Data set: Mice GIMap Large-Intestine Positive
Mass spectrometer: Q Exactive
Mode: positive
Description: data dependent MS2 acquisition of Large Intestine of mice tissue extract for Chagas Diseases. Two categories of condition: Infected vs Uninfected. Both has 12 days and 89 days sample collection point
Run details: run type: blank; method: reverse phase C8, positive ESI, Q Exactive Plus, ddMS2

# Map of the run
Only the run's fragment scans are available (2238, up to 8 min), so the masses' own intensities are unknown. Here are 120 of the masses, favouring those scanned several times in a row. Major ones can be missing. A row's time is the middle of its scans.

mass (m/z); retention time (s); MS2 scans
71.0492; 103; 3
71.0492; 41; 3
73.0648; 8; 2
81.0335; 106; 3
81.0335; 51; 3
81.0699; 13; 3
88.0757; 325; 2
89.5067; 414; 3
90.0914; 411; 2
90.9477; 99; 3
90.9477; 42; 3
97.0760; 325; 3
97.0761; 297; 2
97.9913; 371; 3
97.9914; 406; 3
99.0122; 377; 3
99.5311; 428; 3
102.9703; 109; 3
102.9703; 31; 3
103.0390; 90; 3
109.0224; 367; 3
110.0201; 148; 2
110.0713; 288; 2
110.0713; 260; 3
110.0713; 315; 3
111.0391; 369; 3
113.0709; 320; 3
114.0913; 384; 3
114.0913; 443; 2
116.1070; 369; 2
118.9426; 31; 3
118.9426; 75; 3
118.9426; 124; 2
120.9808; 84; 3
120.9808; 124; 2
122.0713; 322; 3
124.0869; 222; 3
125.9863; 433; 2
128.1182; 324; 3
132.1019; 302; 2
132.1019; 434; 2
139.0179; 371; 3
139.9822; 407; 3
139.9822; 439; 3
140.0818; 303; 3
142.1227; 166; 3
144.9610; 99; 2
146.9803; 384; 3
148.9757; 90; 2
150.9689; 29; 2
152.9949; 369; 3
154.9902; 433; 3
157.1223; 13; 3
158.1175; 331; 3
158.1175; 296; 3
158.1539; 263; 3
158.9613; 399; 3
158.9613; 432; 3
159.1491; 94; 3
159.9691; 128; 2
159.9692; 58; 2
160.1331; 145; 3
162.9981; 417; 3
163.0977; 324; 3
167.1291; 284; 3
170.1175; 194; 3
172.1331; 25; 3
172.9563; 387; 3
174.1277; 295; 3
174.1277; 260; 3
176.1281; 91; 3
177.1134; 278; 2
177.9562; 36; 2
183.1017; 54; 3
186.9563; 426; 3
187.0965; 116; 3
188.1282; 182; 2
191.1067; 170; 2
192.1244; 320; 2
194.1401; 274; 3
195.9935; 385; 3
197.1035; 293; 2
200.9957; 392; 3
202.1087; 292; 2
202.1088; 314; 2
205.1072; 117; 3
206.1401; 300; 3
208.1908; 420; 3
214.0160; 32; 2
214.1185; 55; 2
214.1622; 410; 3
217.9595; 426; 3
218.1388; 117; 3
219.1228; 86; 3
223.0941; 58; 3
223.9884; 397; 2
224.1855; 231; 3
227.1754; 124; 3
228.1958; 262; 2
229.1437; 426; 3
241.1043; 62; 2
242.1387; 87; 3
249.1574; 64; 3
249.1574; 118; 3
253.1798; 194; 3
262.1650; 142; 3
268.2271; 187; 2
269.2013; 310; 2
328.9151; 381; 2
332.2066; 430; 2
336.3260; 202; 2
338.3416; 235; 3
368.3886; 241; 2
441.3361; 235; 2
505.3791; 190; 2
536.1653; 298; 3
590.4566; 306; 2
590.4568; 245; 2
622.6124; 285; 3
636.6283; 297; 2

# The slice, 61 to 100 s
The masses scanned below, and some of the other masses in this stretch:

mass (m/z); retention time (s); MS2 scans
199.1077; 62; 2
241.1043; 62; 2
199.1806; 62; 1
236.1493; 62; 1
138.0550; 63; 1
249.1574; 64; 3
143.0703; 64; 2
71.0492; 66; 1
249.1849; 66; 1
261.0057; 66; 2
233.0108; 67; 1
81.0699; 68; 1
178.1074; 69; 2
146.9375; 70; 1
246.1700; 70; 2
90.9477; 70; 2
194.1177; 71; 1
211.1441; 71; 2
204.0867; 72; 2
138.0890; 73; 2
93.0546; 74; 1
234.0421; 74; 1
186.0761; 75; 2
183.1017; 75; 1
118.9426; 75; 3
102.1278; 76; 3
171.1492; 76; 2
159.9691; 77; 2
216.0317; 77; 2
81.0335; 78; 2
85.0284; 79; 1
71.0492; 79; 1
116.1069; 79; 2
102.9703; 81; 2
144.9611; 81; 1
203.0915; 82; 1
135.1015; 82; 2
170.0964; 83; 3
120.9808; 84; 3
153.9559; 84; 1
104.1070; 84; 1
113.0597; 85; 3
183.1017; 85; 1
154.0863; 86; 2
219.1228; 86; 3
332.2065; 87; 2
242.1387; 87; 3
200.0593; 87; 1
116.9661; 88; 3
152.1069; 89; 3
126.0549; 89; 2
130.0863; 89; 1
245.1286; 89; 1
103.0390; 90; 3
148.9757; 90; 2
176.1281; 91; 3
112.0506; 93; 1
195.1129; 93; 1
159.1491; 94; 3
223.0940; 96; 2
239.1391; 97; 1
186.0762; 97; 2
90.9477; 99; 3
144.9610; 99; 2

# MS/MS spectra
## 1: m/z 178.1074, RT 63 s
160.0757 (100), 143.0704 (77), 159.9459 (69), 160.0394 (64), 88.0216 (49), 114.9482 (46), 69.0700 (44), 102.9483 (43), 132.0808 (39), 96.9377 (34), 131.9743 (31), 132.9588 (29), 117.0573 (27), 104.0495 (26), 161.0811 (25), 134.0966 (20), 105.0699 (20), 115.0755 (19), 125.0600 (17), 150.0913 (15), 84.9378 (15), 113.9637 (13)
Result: Ion C7H16NO4+, likely [M+NH4]+ of C7H12O4; structure open.

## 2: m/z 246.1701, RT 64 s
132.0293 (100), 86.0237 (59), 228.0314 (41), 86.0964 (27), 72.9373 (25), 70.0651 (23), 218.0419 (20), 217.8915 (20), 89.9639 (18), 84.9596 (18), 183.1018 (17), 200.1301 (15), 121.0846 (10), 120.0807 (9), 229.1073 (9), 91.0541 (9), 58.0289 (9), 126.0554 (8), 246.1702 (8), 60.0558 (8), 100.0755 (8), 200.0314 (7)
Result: Tentative composition C12H24NO4+. Confidence 0.65.
Annotated peaks: 246.1702 precursor; 183.1018 C10H15O3+; 132.0293 C4H6NO4+; 126.0554 C6H8NO2+; 120.0807 C8H10N+; 100.0755 C5H10NO+; 91.0541 C7H7+; 86.0964 C5H12N+; 86.0237 C3H4NO2+; 70.0651 C4H8N+; 58.0289 C2H4NO+

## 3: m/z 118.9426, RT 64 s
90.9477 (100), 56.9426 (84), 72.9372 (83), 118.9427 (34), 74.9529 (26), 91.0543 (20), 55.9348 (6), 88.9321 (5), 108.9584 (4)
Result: Likely inorganic or metal-containing ion. Confidence 0.80.

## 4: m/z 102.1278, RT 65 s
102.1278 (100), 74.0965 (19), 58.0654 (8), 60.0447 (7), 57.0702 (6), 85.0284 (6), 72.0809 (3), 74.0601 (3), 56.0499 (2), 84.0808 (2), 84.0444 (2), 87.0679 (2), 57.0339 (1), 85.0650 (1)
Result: [M+H]+ of C6H15N; best candidate, uncertain: Triethylamine, CCN(CC)CC. Confidence 0.53.
Ranked candidates for C6H15N [M+H]+: Triethylamine, CCN(CC)CC 53%; none of these 47%
Annotated peaks: 102.1278 precursor; 74.0965 C4H12N+ (loss of C2H4); 72.0809 C4H10N+ (loss of C2H6); 58.0654 C3H8N+ (loss of C3H8); 57.0702 C4H9+ (loss of C2H7N)

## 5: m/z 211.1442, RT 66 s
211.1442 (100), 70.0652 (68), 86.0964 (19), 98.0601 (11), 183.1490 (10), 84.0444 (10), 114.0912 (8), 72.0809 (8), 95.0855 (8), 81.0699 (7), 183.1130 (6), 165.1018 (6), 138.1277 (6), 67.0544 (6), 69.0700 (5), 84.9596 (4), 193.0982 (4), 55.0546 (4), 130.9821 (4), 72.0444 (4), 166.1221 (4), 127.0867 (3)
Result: Tentative: Cyclo(proline-leucine) (C11H18N2O2, [M+H]+), CC(C)CC1NC(=O)C2CCCN2C1=O, or a close isomer.
Annotated peaks: 211.1442 precursor; 183.1490 C10H19N2O+ (loss of CO); 138.1277 C9H16N+ (loss of C2H3NO2); 127.0867 C6H11N2O+ (loss of C5H8O); 114.0912 C6H12NO+ (loss of C5H7NO); 98.0601 C5H8NO+; 86.0964 C5H12N+; 72.0444 C3H6NO+; 70.0652 C4H8N+

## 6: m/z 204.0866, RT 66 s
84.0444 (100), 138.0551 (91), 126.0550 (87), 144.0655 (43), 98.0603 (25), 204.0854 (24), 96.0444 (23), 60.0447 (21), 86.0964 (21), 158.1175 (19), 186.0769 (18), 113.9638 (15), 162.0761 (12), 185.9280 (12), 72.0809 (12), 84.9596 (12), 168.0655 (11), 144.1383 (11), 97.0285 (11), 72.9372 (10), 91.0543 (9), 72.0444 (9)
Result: [M+H-H2O]+ of C8H15NO6; probably N-acetylglucosamine, CC(=O)NC1C(O)OC(CO)C(O)C1O or a near isomer. Confidence 0.72. Likely class: Organooxygen compounds.
Ranked candidates: N-acetylglucosamine, CC(=O)NC1C(O)OC(CO)C(O)C1O as [M+H-H2O]+ 27%; N-Acetyl-glucopyranosylamine, CC(=O)NC1OC(CO)C(O)C(O)C1O as [M+H-H2O]+ 10%; CC1=NC2C(O1)OC(CO)C(O)C2O as [M+H]+ 4%; none of these 59%
Annotated peaks: 204.0854 precursor; 186.0769 C8H12NO4+ (loss of H2O); 168.0655 C8H10NO3+ (loss of 2 H2O); 162.0761 C6H12NO4+ (loss of C2H2O); 144.0655 C6H10NO3+ (loss of C2H4O2); 138.0551 C7H8NO2+; 126.0550 C6H8NO2+ (loss of C2H6O3); 98.0603 C5H8NO+; 97.0285 C5H5O2+; 96.0444 C5H6NO+; 91.0543 C7H7+; 86.0964 C5H12N+; 84.0444 C4H6NO+; 72.0809 C4H10N+; 72.0444 C3H6NO+; 60.0447 C2H6NO+

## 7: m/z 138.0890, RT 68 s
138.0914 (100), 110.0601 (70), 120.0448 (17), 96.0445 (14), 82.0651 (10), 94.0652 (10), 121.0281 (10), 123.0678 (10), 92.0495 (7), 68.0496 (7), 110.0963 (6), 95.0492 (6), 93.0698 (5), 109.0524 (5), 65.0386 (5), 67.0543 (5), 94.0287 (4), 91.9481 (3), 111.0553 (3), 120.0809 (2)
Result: Low-mass fragments fit 94.0652 C6H8N+, 92.0495 C6H6N+, 82.0651 C5H8N+, 68.0496 C4H6N+.

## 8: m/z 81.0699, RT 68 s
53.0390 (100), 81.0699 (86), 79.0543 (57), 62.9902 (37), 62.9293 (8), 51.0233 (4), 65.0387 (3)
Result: Composition C6H9+; not identified further. Confidence 0.99.
Annotated peaks: 81.0699 precursor; 53.0390 C4H5+ (loss of C2H4)

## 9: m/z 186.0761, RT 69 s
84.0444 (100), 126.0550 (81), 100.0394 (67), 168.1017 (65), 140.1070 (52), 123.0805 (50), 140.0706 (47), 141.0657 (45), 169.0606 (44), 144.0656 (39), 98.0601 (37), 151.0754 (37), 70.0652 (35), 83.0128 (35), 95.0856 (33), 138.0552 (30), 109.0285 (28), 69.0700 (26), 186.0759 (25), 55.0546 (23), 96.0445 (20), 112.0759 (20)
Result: Composition C8H12NO4+; not identified further. Confidence 0.98.
Annotated peaks: 186.0759 precursor; 144.0656 C6H10NO3+ (loss of C2H2O); 140.0706 C7H10NO2+ (loss of CH2O2); 138.0552 C7H8NO2+ (loss of CH4O2); 126.0550 C6H8NO2+ (loss of C2H4O2); 112.0759 C6H10NO+ (loss of C2H2O3); 109.0285 C6H5O2+ (loss of C2H7NO2); 100.0394 C4H6NO2+ (loss of C4H6O2); 98.0601 C5H8NO+ (loss of C3H4O3); 96.0445 C5H6NO+ (loss of C3H6O3); 95.0856 C7H11+ (loss of CHNO4); 84.0444 C4H6NO+; 83.0128 C4H3O2+; 70.0652 C4H8N+; 69.0700 C5H9+; 55.0546 C4H7+

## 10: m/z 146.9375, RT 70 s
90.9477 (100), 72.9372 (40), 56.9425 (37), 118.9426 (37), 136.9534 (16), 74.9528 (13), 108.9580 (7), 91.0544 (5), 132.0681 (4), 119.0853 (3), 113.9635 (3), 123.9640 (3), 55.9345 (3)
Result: Likely inorganic or metal-containing ion. Confidence 0.80.

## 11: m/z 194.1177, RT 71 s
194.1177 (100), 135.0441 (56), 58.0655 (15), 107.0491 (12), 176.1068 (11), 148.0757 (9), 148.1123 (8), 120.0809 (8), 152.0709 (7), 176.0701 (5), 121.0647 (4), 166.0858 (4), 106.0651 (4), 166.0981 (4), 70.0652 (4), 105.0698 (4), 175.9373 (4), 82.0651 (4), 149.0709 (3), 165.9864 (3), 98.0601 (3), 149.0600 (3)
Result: Composition C11H16NO2+; not identified further. Confidence 0.99.
Annotated peaks: 194.1177 precursor; 176.1068 C11H14NO+ (loss of H2O); 166.0858 C9H12NO2+ (loss of C2H4); 152.0709 C8H10NO2+ (loss of C3H6); 149.0600 C9H9O2+ (loss of C2H7N); 148.1123 C10H14N+ (loss of CH2O2); 148.0757 C9H10NO+ (loss of C2H6O); 135.0441 C8H7O2+ (loss of C3H9N); 121.0647 C8H9O+ (loss of C3H7NO); 120.0809 C8H10N+ (loss of C3H6O2); 107.0491 C7H7O+ (loss of C4H9NO); 106.0651 C7H8N+ (loss of C4H8O2); 105.0698 C8H9+ (loss of C3H7NO2); 98.0601 C5H8NO+ (loss of C6H8O); 82.0651 C5H8N+; 70.0652 C4H8N+; 58.0655 C3H8N+

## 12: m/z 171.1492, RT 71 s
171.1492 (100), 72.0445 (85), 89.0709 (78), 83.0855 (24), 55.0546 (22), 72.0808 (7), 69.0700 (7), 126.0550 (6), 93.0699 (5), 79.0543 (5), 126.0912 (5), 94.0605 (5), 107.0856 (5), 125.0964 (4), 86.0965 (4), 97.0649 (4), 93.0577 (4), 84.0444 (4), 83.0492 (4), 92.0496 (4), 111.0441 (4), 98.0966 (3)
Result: Ion C9H19N2O+, likely [M+H]+ of C9H18N2O; structure open. Confidence 0.91.
Ranked candidates for C9H18N2O [M+H]+: 3-Cyclohexyl-1,1-dimethylurea, CN(C)C(=O)NC1CCCCC1 23%; none of these 77%
Annotated peaks: 171.1492 precursor; 126.0912 C7H12NO+ (loss of C2H7N); 125.0964 C8H13O+ (loss of CH6N2); 107.0856 C8H11+; 97.0649 C6H9O+ (loss of C3H10N2); 93.0699 C7H9+; 92.0496 C6H6N+; 89.0709 C3H9N2O+ (loss of C6H10); 86.0965 C5H12N+ (loss of C4H7NO); 84.0444 C4H6NO+ (loss of C5H13N); 83.0855 C6H11+ (loss of C3H8N2O); 83.0492 C5H7O+ (loss of C4H12N2); 79.0543 C6H7+; 72.0808 C4H10N+ (loss of C5H9NO); 72.0445 C3H6NO+ (loss of C6H13N); 69.0700 C5H9+; 55.0546 C4H7+

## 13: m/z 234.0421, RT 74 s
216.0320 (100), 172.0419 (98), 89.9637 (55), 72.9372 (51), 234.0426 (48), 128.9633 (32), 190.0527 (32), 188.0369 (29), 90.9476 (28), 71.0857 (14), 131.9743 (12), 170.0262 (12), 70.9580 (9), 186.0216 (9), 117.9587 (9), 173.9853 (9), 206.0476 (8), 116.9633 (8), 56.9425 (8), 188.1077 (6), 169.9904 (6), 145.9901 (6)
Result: Losses from the precursor: H2O to 216.0320, CO2 to 190.0527, CH2O2 to 188.0369, CH2O2 + H2O to 170.0262. Low-mass fragments fit 71.0857 C5H11+.

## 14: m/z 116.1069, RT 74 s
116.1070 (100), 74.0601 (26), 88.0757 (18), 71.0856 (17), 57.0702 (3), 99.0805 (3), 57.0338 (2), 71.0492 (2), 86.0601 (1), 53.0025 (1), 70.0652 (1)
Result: Composition C6H14NO+; not identified further. Confidence 1.00. Likely class: Fatty Acyls.
Annotated peaks: 116.1070 precursor; 99.0805 C6H11O+ (loss of NH3); 88.0757 C4H10NO+ (loss of C2H4); 86.0601 C4H8NO+ (loss of C2H6); 74.0601 C3H8NO+ (loss of C3H6); 71.0856 C5H11+ (loss of CH3NO); 71.0492 C4H7O+ (loss of C2H7N); 70.0652 C4H8N+ (loss of C2H6O); 57.0702 C4H9+ (loss of C2H5NO); 57.0338 C3H5O+ (loss of C3H9N)

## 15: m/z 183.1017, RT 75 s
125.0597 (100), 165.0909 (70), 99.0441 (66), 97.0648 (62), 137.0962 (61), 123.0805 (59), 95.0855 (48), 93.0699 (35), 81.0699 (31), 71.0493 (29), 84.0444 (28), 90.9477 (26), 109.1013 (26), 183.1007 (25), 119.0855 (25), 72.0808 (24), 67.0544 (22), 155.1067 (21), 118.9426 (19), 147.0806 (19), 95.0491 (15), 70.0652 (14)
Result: Level 4: C10H14O3 | [M+H]+.
Annotated peaks: 183.1007 precursor; 165.0909 C10H13O2+ (loss of H2O); 155.1067 C9H15O2+ (loss of CO); 147.0806 C10H11O+ (loss of 2 H2O); 137.0962 C9H13O+ (loss of CH2O2); 125.0597 C7H9O2+ (loss of C3H6O); 123.0805 C8H11O+ (loss of C2H4O2); 119.0855 C9H11+ (loss of CH2O2 + H2O); 109.1013 C8H13+ (loss of C2H2O3); 99.0441 C5H7O2+ (loss of C5H8O); 97.0648 C6H9O+ (loss of C4H6O2); 95.0855 C7H11+ (loss of C3H4O3); 95.0491 C6H7O+ (loss of C4H8O2); 93.0699 C7H9+ (loss of C3H6O3); 81.0699 C6H9+; 71.0493 C4H7O+; 67.0544 C5H7+

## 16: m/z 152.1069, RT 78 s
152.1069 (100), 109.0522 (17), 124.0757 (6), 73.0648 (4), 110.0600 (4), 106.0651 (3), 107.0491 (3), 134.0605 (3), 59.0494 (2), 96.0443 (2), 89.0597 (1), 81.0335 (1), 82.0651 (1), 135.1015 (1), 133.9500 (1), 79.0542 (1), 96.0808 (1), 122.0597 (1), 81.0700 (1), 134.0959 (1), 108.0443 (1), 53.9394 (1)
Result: Ion C9H14NO+, likely [M+H]+ of C9H13NO; structure open. Confidence 0.98.
Annotated peaks: 152.1069 precursor; 124.0757 C7H10NO+ (loss of C2H4); 122.0597 C7H8NO+ (loss of C2H6); 110.0600 C6H8NO+ (loss of C3H6); 109.0522 C6H7NO+•; 107.0491 C7H7O+ (loss of C2H7N); 106.0651 C7H8N+ (loss of C2H6O); 96.0808 C6H10N+ (loss of C3H4O); 96.0443 C5H6NO+ (loss of C4H8); 82.0651 C5H8N+ (loss of C4H6O); 81.0335 C5H5O+ (loss of C4H9N); 79.0542 C6H7+ (loss of C3H7NO); 73.0648 C4H9O+ (loss of C5H5N); 59.0494 C3H7O+ (loss of C6H7N)

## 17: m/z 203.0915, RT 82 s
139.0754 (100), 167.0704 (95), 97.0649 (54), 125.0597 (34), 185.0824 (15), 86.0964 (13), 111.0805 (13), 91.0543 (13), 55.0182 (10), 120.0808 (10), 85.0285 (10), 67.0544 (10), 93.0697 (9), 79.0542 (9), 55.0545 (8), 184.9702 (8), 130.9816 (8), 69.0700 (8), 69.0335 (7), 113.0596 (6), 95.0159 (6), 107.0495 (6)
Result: Level 4: C9H15O5+.
Annotated peaks: 167.0704 C9H11O3+ (loss of 2 H2O); 139.0754 C8H11O2+ (loss of CH2O2 + H2O); 125.0597 C7H9O2+ (loss of C2H6O3); 113.0596 C6H9O2+ (loss of C3H6O3); 111.0805 C7H11O+ (loss of C2H4O4); 107.0495 C7H7O+; 97.0649 C6H9O+; 93.0697 C7H9+; 91.0543 C7H7+; 85.0285 C4H5O2+; 79.0542 C6H7+; 69.0700 C5H9+; 69.0335 C4H5O+; 67.0544 C5H7+; 55.0545 C4H7+; 55.0182 C3H3O+

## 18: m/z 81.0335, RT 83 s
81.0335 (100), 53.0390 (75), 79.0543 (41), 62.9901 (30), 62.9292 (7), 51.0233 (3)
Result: Composition C5H5O+; not identified further. Confidence 0.97.
Annotated peaks: 81.0335 precursor; 53.0390 C4H5+ (loss of CO); 51.0233 C4H3+ (loss of CH2O)

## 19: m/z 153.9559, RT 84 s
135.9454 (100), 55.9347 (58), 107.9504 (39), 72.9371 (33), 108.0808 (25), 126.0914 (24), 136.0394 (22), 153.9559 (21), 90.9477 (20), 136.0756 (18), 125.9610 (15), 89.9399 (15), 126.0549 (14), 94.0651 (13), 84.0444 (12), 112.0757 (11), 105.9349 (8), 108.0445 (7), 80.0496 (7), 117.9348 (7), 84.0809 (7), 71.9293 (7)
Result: Probably not a sample metabolite as such: iron adduct ion, FeC2H5NO2Na+. Confidence 0.97.

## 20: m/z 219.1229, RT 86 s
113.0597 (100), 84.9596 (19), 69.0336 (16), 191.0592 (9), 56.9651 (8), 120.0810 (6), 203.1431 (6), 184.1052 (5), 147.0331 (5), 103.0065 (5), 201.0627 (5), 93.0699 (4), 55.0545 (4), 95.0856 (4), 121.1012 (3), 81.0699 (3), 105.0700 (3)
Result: Ion C10H19O5+, likely [M+H]+ of C10H18O5; structure open. Confidence 0.90.
Annotated peaks: 113.0597 C6H9O2+; 93.0699 C7H9+; 69.0336 C4H5O+

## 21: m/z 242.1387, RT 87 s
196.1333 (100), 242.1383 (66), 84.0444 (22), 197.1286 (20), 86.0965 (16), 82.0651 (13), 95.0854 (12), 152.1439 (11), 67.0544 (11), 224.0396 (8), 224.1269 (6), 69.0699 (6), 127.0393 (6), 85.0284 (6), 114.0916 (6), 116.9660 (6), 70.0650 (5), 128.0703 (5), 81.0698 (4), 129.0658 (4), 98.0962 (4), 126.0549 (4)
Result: Ion C12H20NO4+, likely [M+H]+ of C12H19NO4; structure open. Confidence 0.81.
Annotated peaks: 242.1383 precursor; 196.1333 C11H18NO2+ (loss of CH2O2); 152.1439 C10H18N+ (loss of C2H2O4); 128.0703 C6H10NO2+; 127.0393 C6H7O3+; 114.0916 C6H12NO+; 95.0854 C7H11+; 86.0965 C5H12N+; 85.0284 C4H5O2+; 84.0444 C4H6NO+; 82.0651 C5H8N+; 81.0698 C6H9+; 70.0650 C4H8N+; 69.0699 C5H9+; 67.0544 C5H7+

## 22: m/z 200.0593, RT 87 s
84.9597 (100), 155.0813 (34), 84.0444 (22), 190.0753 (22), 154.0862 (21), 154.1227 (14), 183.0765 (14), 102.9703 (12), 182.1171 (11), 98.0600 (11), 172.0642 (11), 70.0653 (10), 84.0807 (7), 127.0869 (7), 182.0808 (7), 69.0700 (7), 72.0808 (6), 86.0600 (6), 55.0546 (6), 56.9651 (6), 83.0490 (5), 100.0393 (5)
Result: Losses from the precursor: CO to 172.0642. Low-mass fragments fit 155.0813 C7H11N2O2+, 98.0600 C5H8NO+, 86.0600 C4H8NO+, 84.0807 C5H10N+, 84.0444 C4H6NO+, 72.0808 C4H10N+, 70.0653 C4H8N+, 69.0700 C5H9+, 55.0546 C4H7+. Often a marker: 84.0444 (glutamate or glutamine fragment); isomers are possible.

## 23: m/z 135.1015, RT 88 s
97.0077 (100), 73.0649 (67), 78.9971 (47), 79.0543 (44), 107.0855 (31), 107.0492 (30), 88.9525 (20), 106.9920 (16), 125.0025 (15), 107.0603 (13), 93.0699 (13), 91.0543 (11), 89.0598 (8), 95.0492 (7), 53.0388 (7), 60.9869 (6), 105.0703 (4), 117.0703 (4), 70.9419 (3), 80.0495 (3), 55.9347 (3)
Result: Composition C6H15O3+; not identified further.

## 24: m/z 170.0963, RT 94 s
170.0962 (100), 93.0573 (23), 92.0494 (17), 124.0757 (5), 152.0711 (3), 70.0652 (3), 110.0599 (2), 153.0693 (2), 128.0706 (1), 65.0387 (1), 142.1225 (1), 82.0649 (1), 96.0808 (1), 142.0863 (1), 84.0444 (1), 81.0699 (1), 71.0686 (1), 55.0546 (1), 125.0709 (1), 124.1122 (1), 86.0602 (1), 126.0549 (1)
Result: Composition C12H12N+; not identified further. Confidence 1.00. Likely class: Benzene and substituted derivatives.
Annotated peaks: 170.0962 precursor; 153.0693 C12H9+ (loss of NH3); 93.0573 C6H7N+•; 92.0494 C6H6N+ (loss of C6H6); 82.0649 C5H8N+ (loss of C7H4); 81.0699 C6H9+ (loss of C6H3N); 70.0652 C4H8N+; 65.0387 C5H5+

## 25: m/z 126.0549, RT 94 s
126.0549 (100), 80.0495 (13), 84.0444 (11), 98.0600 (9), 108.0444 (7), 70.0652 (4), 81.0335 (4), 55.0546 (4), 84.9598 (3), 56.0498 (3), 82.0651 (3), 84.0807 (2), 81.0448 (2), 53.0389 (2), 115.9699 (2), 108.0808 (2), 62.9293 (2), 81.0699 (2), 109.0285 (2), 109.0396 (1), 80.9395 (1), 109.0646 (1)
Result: Composition C6H8NO2+; not identified further. Confidence 1.00.
Annotated peaks: 126.0549 precursor; 109.0285 C6H5O2+ (loss of NH3); 108.0444 C6H6NO+ (loss of H2O); 98.0600 C5H8NO+ (loss of CO); 84.0444 C4H6NO+ (loss of C2H2O); 82.0651 C5H8N+ (loss of CO2); 81.0335 C5H5O+ (loss of CH3NO); 80.0495 C5H6N+ (loss of CH2O2); 70.0652 C4H8N+ (loss of C2O2); 56.0498 C3H6N+ (loss of C3H2O2); 55.0546 C4H7+ (loss of C2HNO2); 53.0389 C4H5+ (loss of C2H3NO2)

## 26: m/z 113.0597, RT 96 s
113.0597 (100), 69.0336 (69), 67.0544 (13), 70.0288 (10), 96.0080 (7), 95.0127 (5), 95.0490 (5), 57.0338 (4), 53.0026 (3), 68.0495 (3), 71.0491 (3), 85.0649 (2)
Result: Composition C6H9O2+; not identified further. Confidence 1.00.
Ranked candidates for C6H10O3 [M+H-H2O]+: (Hydroxyethyl)methacrylate, C=C(C)C(=O)OCCO 14%; none of these 86%
Annotated peaks: 113.0597 precursor; 95.0490 C6H7O+ (loss of H2O); 69.0336 C4H5O+ (loss of C2H4O); 67.0544 C5H7+ (loss of CH2O2); 57.0338 C3H5O+ (loss of C3H4O); 53.0026 C3HO+ (loss of C3H8O)

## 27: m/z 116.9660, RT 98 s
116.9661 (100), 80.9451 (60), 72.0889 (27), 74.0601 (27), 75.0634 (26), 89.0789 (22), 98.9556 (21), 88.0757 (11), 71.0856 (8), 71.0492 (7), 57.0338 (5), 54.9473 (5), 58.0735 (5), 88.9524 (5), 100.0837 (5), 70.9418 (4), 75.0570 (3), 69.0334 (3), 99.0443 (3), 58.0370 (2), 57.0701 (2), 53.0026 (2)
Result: Losses from the precursor: H2O to 98.9556, 2 H2O to 80.9451.

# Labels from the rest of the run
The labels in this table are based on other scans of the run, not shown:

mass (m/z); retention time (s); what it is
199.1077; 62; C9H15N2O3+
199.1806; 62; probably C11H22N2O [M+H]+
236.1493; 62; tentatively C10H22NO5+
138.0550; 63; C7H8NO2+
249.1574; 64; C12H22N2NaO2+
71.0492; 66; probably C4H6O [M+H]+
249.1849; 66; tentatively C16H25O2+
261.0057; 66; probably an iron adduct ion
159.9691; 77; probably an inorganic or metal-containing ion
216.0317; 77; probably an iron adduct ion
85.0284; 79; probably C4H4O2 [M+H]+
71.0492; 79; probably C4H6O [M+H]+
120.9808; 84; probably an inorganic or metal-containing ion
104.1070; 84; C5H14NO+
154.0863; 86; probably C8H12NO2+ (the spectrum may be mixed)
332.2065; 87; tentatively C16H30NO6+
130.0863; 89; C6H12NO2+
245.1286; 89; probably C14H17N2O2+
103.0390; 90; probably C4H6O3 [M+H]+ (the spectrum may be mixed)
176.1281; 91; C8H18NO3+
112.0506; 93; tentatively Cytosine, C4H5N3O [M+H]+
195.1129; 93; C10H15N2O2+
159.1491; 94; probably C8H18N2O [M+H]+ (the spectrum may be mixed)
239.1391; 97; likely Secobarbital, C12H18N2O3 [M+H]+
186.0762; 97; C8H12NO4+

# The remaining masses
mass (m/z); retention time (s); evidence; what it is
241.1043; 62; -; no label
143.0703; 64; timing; probably [M+H-H2O]+ of the molecule that gives 178.1074 (C7H12O4)
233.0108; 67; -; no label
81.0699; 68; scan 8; C6H9+
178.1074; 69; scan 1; probably C7H12O4 [M+NH4]+
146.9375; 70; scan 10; probably an inorganic or metal-containing ion
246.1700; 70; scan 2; tentatively C12H24NO4+
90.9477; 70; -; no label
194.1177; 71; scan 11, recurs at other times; C11H16NO2+ (perhaps background, or a peak's tail)
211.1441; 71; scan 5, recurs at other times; tentatively Cyclo(proline-leucine) or an isomer, C11H18N2O2 [M+H]+ (perhaps background, or a peak's tail)
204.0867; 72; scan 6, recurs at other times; likely N-acetylglucosamine or an isomer, C8H15NO6 [M+H-H2O]+ (perhaps background, or a peak's tail)
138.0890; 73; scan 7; no label
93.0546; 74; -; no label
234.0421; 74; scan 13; no label
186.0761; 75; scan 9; C8H12NO4+
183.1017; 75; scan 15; probably C10H14O3 [M+H]+
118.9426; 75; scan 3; probably an inorganic or metal-containing ion
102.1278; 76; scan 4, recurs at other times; tentatively Triethylamine, C6H15N [M+H]+, usually a lab contaminant (perhaps background, or a peak's tail)
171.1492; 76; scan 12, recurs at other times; probably C9H18N2O [M+H]+ (perhaps background, or a peak's tail)
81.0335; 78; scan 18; C5H5O+
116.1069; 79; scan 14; C6H14NO+
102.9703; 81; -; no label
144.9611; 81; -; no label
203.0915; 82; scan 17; C9H15O5+
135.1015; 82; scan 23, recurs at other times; probably C6H15O3+ (perhaps background, or a peak's tail)
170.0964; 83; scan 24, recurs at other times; C12H12N+ (perhaps background, or a peak's tail)
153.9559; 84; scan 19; probably an iron adduct ion
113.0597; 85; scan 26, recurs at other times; C6H9O2+ (perhaps background, or a peak's tail)
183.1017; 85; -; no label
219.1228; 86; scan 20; probably C10H18O5 [M+H]+
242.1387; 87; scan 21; probably C12H19NO4 [M+H]+
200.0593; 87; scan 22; no label
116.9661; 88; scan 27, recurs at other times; no label (perhaps background, or a peak's tail)
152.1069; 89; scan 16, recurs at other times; probably C9H13NO [M+H]+ (perhaps background, or a peak's tail)
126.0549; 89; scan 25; C6H8NO2+
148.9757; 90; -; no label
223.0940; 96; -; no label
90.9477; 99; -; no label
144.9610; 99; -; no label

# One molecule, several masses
- At 69 s, 2 masses probably come from one molecule, C7H12O4: 178.1074 [M+NH4]+ and 143.0703 [M+H-H2O]+.